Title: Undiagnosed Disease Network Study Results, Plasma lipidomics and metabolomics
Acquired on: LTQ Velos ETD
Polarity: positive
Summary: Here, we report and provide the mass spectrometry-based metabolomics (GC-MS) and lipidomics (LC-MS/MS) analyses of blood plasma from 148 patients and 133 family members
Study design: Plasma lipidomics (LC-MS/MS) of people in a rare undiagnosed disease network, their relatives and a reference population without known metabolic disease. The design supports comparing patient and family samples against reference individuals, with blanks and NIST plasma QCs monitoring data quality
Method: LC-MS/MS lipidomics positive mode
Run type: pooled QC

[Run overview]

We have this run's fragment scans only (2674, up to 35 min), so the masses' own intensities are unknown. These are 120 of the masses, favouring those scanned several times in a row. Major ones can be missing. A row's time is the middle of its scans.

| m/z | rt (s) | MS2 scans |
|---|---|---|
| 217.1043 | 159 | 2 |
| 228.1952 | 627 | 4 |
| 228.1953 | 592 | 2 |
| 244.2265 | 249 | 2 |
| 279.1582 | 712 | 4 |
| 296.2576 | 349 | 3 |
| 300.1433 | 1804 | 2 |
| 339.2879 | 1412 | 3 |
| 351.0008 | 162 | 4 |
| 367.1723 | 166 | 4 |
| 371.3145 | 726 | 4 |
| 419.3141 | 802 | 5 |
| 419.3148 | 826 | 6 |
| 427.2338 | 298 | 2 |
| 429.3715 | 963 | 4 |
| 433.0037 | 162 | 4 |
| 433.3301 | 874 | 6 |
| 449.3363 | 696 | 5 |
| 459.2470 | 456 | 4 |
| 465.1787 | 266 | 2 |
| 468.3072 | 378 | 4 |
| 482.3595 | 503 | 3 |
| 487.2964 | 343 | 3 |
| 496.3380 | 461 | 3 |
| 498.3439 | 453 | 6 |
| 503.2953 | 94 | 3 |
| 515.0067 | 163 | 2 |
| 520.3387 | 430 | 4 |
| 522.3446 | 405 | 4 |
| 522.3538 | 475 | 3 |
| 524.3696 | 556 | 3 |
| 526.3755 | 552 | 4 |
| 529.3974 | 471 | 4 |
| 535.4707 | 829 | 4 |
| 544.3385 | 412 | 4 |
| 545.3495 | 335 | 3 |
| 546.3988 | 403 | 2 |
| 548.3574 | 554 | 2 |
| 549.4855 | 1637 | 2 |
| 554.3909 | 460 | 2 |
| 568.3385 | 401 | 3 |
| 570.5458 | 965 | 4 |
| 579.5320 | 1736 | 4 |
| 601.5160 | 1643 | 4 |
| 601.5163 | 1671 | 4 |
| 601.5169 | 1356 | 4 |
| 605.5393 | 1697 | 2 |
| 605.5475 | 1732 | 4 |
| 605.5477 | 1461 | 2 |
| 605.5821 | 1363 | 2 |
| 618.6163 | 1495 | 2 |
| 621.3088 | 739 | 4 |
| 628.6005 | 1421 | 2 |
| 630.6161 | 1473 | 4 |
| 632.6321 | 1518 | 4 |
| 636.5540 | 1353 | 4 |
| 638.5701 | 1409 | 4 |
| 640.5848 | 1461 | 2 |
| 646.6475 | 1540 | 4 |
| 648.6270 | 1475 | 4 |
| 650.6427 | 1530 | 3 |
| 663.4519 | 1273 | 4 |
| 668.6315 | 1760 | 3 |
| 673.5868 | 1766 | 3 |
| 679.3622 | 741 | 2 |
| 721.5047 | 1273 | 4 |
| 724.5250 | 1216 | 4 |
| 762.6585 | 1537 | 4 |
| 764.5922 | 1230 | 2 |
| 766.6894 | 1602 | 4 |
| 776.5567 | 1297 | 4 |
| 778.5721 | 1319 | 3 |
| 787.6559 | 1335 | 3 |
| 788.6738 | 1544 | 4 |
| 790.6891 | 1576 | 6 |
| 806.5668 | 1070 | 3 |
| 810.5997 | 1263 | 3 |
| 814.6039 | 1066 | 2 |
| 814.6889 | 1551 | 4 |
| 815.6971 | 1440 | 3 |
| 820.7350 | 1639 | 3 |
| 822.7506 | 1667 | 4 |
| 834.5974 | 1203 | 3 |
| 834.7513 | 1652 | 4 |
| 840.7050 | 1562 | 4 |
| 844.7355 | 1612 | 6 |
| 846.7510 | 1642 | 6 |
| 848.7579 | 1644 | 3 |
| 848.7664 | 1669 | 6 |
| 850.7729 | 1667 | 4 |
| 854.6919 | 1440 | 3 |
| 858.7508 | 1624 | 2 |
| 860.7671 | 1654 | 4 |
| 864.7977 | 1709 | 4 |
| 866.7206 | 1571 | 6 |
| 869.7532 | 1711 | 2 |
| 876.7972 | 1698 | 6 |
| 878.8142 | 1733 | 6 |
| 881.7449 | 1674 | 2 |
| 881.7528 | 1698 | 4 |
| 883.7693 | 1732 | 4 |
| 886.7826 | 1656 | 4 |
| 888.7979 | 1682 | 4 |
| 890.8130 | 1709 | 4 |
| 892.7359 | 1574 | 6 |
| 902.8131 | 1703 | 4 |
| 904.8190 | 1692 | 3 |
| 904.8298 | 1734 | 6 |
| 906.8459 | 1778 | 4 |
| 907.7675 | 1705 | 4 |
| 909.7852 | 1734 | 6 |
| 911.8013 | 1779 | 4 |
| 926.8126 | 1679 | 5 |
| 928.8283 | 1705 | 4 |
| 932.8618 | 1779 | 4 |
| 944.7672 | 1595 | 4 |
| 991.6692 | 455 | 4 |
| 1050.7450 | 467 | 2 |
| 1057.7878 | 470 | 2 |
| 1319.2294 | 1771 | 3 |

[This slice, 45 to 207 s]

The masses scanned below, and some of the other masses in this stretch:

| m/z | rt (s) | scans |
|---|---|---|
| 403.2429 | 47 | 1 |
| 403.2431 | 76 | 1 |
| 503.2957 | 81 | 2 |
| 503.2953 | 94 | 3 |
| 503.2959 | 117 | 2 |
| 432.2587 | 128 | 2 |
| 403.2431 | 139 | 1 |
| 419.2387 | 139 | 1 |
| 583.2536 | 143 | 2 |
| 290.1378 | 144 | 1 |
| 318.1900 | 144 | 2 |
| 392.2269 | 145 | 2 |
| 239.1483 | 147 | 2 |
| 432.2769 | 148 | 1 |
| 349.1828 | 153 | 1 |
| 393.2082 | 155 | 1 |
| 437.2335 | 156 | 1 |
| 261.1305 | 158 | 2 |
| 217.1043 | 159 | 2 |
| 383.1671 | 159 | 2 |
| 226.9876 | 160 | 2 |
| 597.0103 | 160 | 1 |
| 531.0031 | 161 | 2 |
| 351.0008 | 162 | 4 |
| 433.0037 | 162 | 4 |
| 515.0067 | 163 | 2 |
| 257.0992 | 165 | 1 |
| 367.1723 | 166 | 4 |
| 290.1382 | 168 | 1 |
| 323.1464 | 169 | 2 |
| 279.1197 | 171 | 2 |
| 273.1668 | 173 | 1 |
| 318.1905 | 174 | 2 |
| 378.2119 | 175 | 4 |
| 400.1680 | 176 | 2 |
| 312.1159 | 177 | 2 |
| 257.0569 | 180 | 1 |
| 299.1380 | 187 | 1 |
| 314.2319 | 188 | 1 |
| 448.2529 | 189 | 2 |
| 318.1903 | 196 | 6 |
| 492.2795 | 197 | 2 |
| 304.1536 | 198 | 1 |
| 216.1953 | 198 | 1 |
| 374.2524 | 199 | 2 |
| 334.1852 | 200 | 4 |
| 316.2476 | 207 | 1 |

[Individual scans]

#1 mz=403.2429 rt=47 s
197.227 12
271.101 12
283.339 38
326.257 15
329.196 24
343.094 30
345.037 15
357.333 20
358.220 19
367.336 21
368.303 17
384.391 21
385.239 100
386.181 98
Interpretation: Tentative composition C22H36NaO5+. This scan alone may not settle the call. Much of the strong signal is not assigned to this ion.

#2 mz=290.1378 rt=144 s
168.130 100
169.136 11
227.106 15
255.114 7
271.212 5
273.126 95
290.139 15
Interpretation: Composition C16H20NO4+; not identified further. This scan alone may not settle the call. Much of the strong signal is not assigned to this ion.

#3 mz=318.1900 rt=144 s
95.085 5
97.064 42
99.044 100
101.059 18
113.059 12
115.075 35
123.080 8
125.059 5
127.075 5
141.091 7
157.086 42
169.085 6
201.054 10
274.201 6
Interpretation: Composition C15H28NO6+; not identified further.
Peaks: 95.085 C7H11+ | 97.064 C6H9O+ | 99.044 C5H7O2+ | 101.059 C5H9O2+ | 113.059 C6H9O2+ | 115.075 C6H11O2+ | 123.080 C8H11O+ (C7H17NO5 lost) | 125.059 C7H9O2+ (C8H19NO4 lost) | 127.075 C7H11O2+ (C8H17NO4 lost) | 141.091 C8H13O2+ (C7H15NO4 lost) | 157.086 C8H13O3+ (C7H15NO3 lost) | 169.085 C9H13O3+ (C6H15NO3 lost) | 274.201 C14H28NO4+ (CO2 lost)

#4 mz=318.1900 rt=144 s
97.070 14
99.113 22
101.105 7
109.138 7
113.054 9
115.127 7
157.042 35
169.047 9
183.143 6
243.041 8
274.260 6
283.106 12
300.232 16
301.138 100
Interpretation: Composition C15H28NO6+; not identified further. This scan alone may not settle the call. Much of the strong signal is not assigned to this ion.

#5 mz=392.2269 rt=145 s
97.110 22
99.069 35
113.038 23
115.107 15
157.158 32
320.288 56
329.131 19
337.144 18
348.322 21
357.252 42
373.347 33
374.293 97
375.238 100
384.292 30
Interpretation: Tentative composition C18H34NO8+. This scan alone may not settle the call. Much of the strong signal is not assigned to this ion.

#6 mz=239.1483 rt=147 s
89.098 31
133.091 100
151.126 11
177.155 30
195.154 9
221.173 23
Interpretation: Composition C10H23O6+; not identified further. This scan alone may not settle the call. Much of the strong signal is not assigned to this ion.

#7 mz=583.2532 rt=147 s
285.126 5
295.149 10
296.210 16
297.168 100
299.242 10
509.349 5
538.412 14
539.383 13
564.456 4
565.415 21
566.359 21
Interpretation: Tentative composition C33H35N4O6+. This scan alone may not settle the call.
Peaks: 285.126 C21H17O+ | 296.210 C19H26N3+ | 297.168 C16H25O5+

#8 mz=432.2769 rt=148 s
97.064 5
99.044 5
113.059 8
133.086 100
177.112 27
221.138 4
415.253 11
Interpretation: Likely Nonaethylene glycol, OCCOCCOCCOCCOCCOCCOCCOCCOCCO (C18H38O10, [M+NH4]+). Likely class: Organooxygen compounds.
Peaks: 97.064 C6H9O+ | 99.044 C5H7O2+ | 113.059 C6H9O2+ | 133.086 C6H13O3+ from *CCOCCOCCO | 177.112 C8H17O4+ from *CCOCCOCCOCCO | 221.138 C10H21O5+ from *CCOCCOCCOCCOCCO | 415.253 C18H39O10+ (NH3 lost)
Ranked candidates for C18H38O10 [M+NH4]+: Nonaethylene glycol, OCCOCCOCCOCCOCCOCCOCCOCCOCCO: 0.90 | not listed: 0.10

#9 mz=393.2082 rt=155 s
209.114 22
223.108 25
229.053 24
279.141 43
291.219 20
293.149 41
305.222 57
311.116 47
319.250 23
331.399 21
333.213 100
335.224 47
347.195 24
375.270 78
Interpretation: Composition C16H34NaO9+; not identified further. Another ion of the same compound would help confirm this.

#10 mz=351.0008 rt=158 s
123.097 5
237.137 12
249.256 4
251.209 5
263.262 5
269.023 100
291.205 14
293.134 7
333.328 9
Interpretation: Probably not a sample metabolite as such: salt cluster ion, C8H12O8Na5+. This scan alone may not settle the call.

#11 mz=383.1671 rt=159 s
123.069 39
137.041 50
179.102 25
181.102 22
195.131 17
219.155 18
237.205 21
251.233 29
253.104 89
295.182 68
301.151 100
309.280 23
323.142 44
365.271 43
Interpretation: Tentative composition C17H28NaO8+. This scan alone may not settle the call. Much of the strong signal is not assigned to this ion.

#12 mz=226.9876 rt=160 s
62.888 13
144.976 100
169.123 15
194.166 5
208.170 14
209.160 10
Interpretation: Probably not a sample metabolite as such: salt cluster ion, C4H7O5Na4+. This scan alone may not settle the call.

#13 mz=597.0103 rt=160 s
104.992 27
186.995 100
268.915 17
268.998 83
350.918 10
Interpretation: Probably not a sample metabolite as such: salt cluster ion, C14H21O14Na8+.

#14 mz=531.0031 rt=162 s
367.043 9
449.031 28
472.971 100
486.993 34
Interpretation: Likely inorganic or metal-containing ion. This scan alone may not settle the call.

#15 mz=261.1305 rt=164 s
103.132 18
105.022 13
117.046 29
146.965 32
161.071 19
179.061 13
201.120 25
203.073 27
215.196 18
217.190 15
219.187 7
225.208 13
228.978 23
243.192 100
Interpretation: Tentative composition C10H22NaO6+. Another ion of the same compound would help confirm this. Much of the strong signal is not assigned to this ion.

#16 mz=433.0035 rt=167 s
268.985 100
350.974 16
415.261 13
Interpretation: Probably not a sample metabolite as such: salt cluster ion, C10H15O10Na6+. This scan alone may not settle the call.

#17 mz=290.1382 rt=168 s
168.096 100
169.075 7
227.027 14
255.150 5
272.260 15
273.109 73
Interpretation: Composition C16H20NO4+; not identified further. This scan alone may not settle the call. Much of the strong signal is not assigned to this ion.

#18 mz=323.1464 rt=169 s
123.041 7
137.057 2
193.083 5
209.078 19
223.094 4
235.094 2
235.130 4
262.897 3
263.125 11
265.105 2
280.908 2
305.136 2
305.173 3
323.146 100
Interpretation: Ion C15H24NaO6+, likely [M+Na]+ of C15H24O6; structure open.
Peaks: 123.041 C5H8NaO2+ | 137.057 C6H10NaO2+ (C9H14O4 lost) | 193.083 C9H14NaO3+ (C6H10O3 lost) | 209.078 C9H14NaO4+ (C6H10O2 lost) | 223.094 C10H16NaO4+ (C5H8O2 lost) | 235.094 C11H16NaO4+ (C4H8O2 lost) | 235.130 C12H20NaO3+ (C3H4O3 lost) | 263.125 C13H20NaO4+ (C2H4O2 lost) | 265.105 C12H18NaO5+ (C3H6O lost) | 305.136 C15H22NaO5+ (H2O lost) | 323.146 C15H24NaO6+ (precursor)

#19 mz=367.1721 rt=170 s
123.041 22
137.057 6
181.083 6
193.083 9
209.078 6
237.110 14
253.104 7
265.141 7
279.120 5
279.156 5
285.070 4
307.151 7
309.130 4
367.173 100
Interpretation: Ion C17H28NaO7+, likely [M+Na]+ of C17H28O7; structure open.
Peaks: 123.041 C5H8NaO2+ | 137.057 C6H10NaO2+ | 181.083 C8H14NaO3+ (C9H14O4 lost) | 193.083 C9H14NaO3+ (C8H14O4 lost) | 209.078 C9H14NaO4+ (C8H14O3 lost) | 237.110 C11H18NaO4+ (C6H10O3 lost) | 253.104 C11H18NaO5+ (C6H10O2 lost) | 265.141 C13H22NaO4+ (C4H6O3 lost) | 279.120 C13H20NaO5+ (C4H8O2 lost) | 279.156 C14H24NaO4+ (C3H4O3 lost) | 307.151 C15H24NaO5+ (C2H4O2 lost) | 309.130 C14H22NaO6+ (C3H6O lost) | 367.173 C17H28NaO7+ (precursor)

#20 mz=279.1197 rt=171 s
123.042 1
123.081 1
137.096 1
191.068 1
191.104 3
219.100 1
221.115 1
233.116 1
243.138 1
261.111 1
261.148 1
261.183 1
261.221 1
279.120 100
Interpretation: Tentative composition C13H20NaO5+. This scan alone may not settle the call.
Peaks: 123.042 C5H8NaO2+ (C8H12O3 lost) | 123.081 C8H11O+ (C5H9NaO4 lost) | 137.096 C9H13O+ (C4H7NaO4 lost) | 191.068 C9H12NaO3+ (C4H8O2 lost) | 191.104 C10H16NaO2+ (C3H4O3 lost) | 219.100 C11H16NaO3+ (C2H4O2 lost) | 221.115 C11H18NaO3+ (C2H2O2 lost) | 279.120 C13H20NaO5+ (precursor)

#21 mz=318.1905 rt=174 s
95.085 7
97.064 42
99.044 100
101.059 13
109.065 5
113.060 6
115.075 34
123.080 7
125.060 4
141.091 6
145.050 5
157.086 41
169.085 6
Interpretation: Composition C15H28NO6+; not identified further.
Peaks: 95.085 C7H11+ | 97.064 C6H9O+ | 99.044 C5H7O2+ | 101.059 C5H9O2+ | 109.065 C7H9O+ | 113.060 C6H9O2+ | 115.075 C6H11O2+ | 123.080 C8H11O+ (C7H17NO5 lost) | 125.060 C7H9O2+ (C8H19NO4 lost) | 141.091 C8H13O2+ (C7H15NO4 lost) | 145.050 C6H9O4+ (C9H19NO2 lost) | 157.086 C8H13O3+ (C7H15NO3 lost) | 169.085 C9H13O3+ (C6H15NO3 lost)

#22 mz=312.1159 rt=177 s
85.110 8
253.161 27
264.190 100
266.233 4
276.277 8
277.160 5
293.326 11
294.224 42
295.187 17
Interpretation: Composition C17H18N3OS+; not identified further. This scan alone may not settle the call. Much of the strong signal is not assigned to this ion.

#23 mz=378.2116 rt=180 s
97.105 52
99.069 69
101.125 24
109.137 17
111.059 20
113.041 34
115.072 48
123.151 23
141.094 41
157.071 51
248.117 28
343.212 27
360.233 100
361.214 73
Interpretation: Tentative composition C17H32NO8+. This scan alone may not settle the call. Much of the strong signal is not assigned to this ion.

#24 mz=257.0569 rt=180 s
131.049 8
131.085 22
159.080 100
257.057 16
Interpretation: Losses from the precursor: H3PO4 to 159.080. Small ions: 131.085 C10H11+. Candidate ion formulas, none certain: C11H14O5P+ 0.48; C12H14ClO4+ 0.18; C13H14KO3+ 0.09.

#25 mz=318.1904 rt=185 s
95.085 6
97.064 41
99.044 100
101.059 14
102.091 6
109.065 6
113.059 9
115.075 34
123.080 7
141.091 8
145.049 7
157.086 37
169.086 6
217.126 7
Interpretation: Ion C15H28NO6+, likely [M+NH4]+ of C15H24O6; structure open.
Peaks: 95.085 C7H11+ | 97.064 C6H9O+ | 99.044 C5H7O2+ | 101.059 C5H9O2+ | 109.065 C7H9O+ | 113.059 C6H9O2+ | 115.075 C6H11O2+ | 123.080 C8H11O+ (C7H17NO5 lost) | 141.091 C8H13O2+ (C7H15NO4 lost) | 145.049 C6H9O4+ (C9H19NO2 lost) | 157.086 C8H13O3+ (C7H15NO3 lost) | 169.086 C9H13O3+ (C6H15NO3 lost)

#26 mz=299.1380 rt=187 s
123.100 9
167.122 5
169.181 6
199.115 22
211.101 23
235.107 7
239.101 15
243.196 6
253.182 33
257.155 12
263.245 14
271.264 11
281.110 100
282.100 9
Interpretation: Tentative composition C17H19N2O3+. This scan alone may not settle the call. Much of the strong signal is not assigned to this ion.

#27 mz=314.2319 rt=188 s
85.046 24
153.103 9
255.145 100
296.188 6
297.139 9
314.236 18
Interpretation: Tentative composition C17H32NO4+. This scan alone may not settle the call.

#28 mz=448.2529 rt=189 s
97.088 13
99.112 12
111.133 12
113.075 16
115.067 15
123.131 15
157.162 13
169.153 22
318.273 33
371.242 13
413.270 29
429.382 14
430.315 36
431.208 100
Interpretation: Tentative composition C21H38NO9+. This scan alone may not settle the call. Much of the strong signal is not assigned to this ion.

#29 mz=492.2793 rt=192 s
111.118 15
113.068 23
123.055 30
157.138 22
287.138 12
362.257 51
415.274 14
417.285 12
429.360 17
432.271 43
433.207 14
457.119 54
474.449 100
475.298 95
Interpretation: Composition C23H42NO10+; not identified further. This scan alone may not settle the call.

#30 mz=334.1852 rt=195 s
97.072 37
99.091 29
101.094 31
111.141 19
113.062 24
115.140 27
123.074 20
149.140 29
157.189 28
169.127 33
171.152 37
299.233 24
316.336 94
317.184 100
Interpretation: Composition C15H28NO7+; not identified further. This scan alone may not settle the call. Much of the strong signal is not assigned to this ion.

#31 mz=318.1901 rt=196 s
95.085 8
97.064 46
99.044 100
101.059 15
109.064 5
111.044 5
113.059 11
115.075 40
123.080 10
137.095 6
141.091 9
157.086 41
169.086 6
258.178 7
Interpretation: Ion C15H28NO6+, likely [M+NH4]+ of C15H24O6; structure open.
Peaks: 95.085 C7H11+ | 97.064 C6H9O+ | 99.044 C5H7O2+ | 101.059 C5H9O2+ | 109.064 C7H9O+ | 111.044 C6H7O2+ | 113.059 C6H9O2+ | 115.075 C6H11O2+ | 123.080 C8H11O+ (C7H17NO5 lost) | 137.095 C9H13O+ (C6H15NO5 lost) | 141.091 C8H13O2+ (C7H15NO4 lost) | 157.086 C8H13O3+ (C7H15NO3 lost) | 169.086 C9H13O3+ (C6H15NO3 lost)

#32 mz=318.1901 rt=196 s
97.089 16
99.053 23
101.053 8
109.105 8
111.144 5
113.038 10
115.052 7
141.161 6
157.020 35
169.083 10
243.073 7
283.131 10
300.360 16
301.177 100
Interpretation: Composition C15H28NO6+; not identified further. This scan alone may not settle the call. Much of the strong signal is not assigned to this ion.

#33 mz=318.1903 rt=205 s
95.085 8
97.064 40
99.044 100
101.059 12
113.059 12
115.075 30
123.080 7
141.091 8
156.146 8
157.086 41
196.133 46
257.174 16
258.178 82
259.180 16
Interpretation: Composition C15H28NO6+; not identified further.
Peaks: 95.085 C7H11+ | 97.064 C6H9O+ | 99.044 C5H7O2+ | 101.059 C5H9O2+ | 113.059 C6H9O2+ | 115.075 C6H11O2+ | 123.080 C8H11O+ (C7H17NO5 lost) | 141.091 C8H13O2+ (C7H15NO4 lost) | 157.086 C8H13O3+ (C7H15NO3 lost) | 196.133 C11H18NO2+ (C4H10O4 lost) | 257.174 C14H25O4+ (CH3NO2 lost)

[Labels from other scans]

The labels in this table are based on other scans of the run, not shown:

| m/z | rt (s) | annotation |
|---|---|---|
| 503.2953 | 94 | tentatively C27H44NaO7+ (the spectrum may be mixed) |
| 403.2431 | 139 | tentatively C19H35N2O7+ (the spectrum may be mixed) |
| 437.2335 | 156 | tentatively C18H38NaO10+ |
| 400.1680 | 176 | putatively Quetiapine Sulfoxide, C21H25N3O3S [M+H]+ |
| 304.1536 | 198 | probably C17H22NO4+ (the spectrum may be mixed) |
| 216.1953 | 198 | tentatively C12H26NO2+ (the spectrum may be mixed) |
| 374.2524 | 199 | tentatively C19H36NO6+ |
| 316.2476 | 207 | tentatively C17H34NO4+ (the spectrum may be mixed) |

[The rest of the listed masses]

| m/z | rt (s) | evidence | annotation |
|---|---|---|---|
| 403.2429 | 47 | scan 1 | tentatively C22H36NaO5+ (the spectrum may be mixed) |
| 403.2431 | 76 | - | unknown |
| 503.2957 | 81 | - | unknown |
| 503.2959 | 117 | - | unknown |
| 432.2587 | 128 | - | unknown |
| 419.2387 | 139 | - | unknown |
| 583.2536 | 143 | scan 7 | tentatively C33H35N4O6+ |
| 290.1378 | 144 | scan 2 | probably C16H20NO4+ (the spectrum may be mixed) |
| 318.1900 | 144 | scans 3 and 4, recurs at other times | C15H28NO6+ (perhaps background, or a peak's tail) |
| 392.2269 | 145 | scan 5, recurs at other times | tentatively C18H34NO8+ (the spectrum may be mixed) (perhaps background, or a peak's tail) |
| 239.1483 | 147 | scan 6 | probably C10H23O6+ (the spectrum may be mixed) |
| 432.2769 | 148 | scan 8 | likely Nonaethylene glycol, C18H38O10 [M+NH4]+, usually a lab contaminant |
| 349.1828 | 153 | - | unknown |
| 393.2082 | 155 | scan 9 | probably C16H34NaO9+ |
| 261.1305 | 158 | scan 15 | tentatively C10H22NaO6+ (the spectrum may be mixed) |
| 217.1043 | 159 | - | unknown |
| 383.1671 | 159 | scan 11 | tentatively C17H28NaO8+ (the spectrum may be mixed) |
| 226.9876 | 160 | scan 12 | probably a salt cluster ion |
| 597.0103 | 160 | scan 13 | probably a salt cluster ion |
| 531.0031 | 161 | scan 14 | probably an inorganic or metal-containing ion |
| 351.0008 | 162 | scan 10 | probably a salt cluster ion |
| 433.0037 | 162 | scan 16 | probably a salt cluster ion |
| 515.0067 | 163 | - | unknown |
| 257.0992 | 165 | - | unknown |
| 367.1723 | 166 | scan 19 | probably C17H28O7 [M+Na]+ |
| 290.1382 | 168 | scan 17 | probably C16H20NO4+ (the spectrum may be mixed) |
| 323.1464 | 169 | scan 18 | probably C15H24O6 [M+Na]+ |
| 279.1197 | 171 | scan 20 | tentatively C13H20NaO5+ |
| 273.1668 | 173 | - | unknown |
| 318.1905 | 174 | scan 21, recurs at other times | C15H28NO6+ (perhaps background, or a peak's tail) |
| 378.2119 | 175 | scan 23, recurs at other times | tentatively C17H32NO8+ (the spectrum may be mixed) (perhaps background, or a peak's tail) |
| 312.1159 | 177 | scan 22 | probably C17H18N3OS+ (the spectrum may be mixed) |
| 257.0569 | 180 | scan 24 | unknown |
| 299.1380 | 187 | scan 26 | tentatively C17H19N2O3+ (the spectrum may be mixed) |
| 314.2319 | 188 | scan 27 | tentatively C17H32NO4+ |
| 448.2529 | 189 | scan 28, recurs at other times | tentatively C21H38NO9+ (the spectrum may be mixed) (perhaps background, or a peak's tail) |
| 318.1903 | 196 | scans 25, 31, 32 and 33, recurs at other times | probably C15H24O6 [M+NH4]+ (perhaps background, or a peak's tail) |
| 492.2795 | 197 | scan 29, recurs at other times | probably C23H42NO10+ (perhaps background, or a peak's tail) |
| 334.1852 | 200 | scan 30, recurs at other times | probably C15H28NO7+ (the spectrum may be mixed) (perhaps background, or a peak's tail) |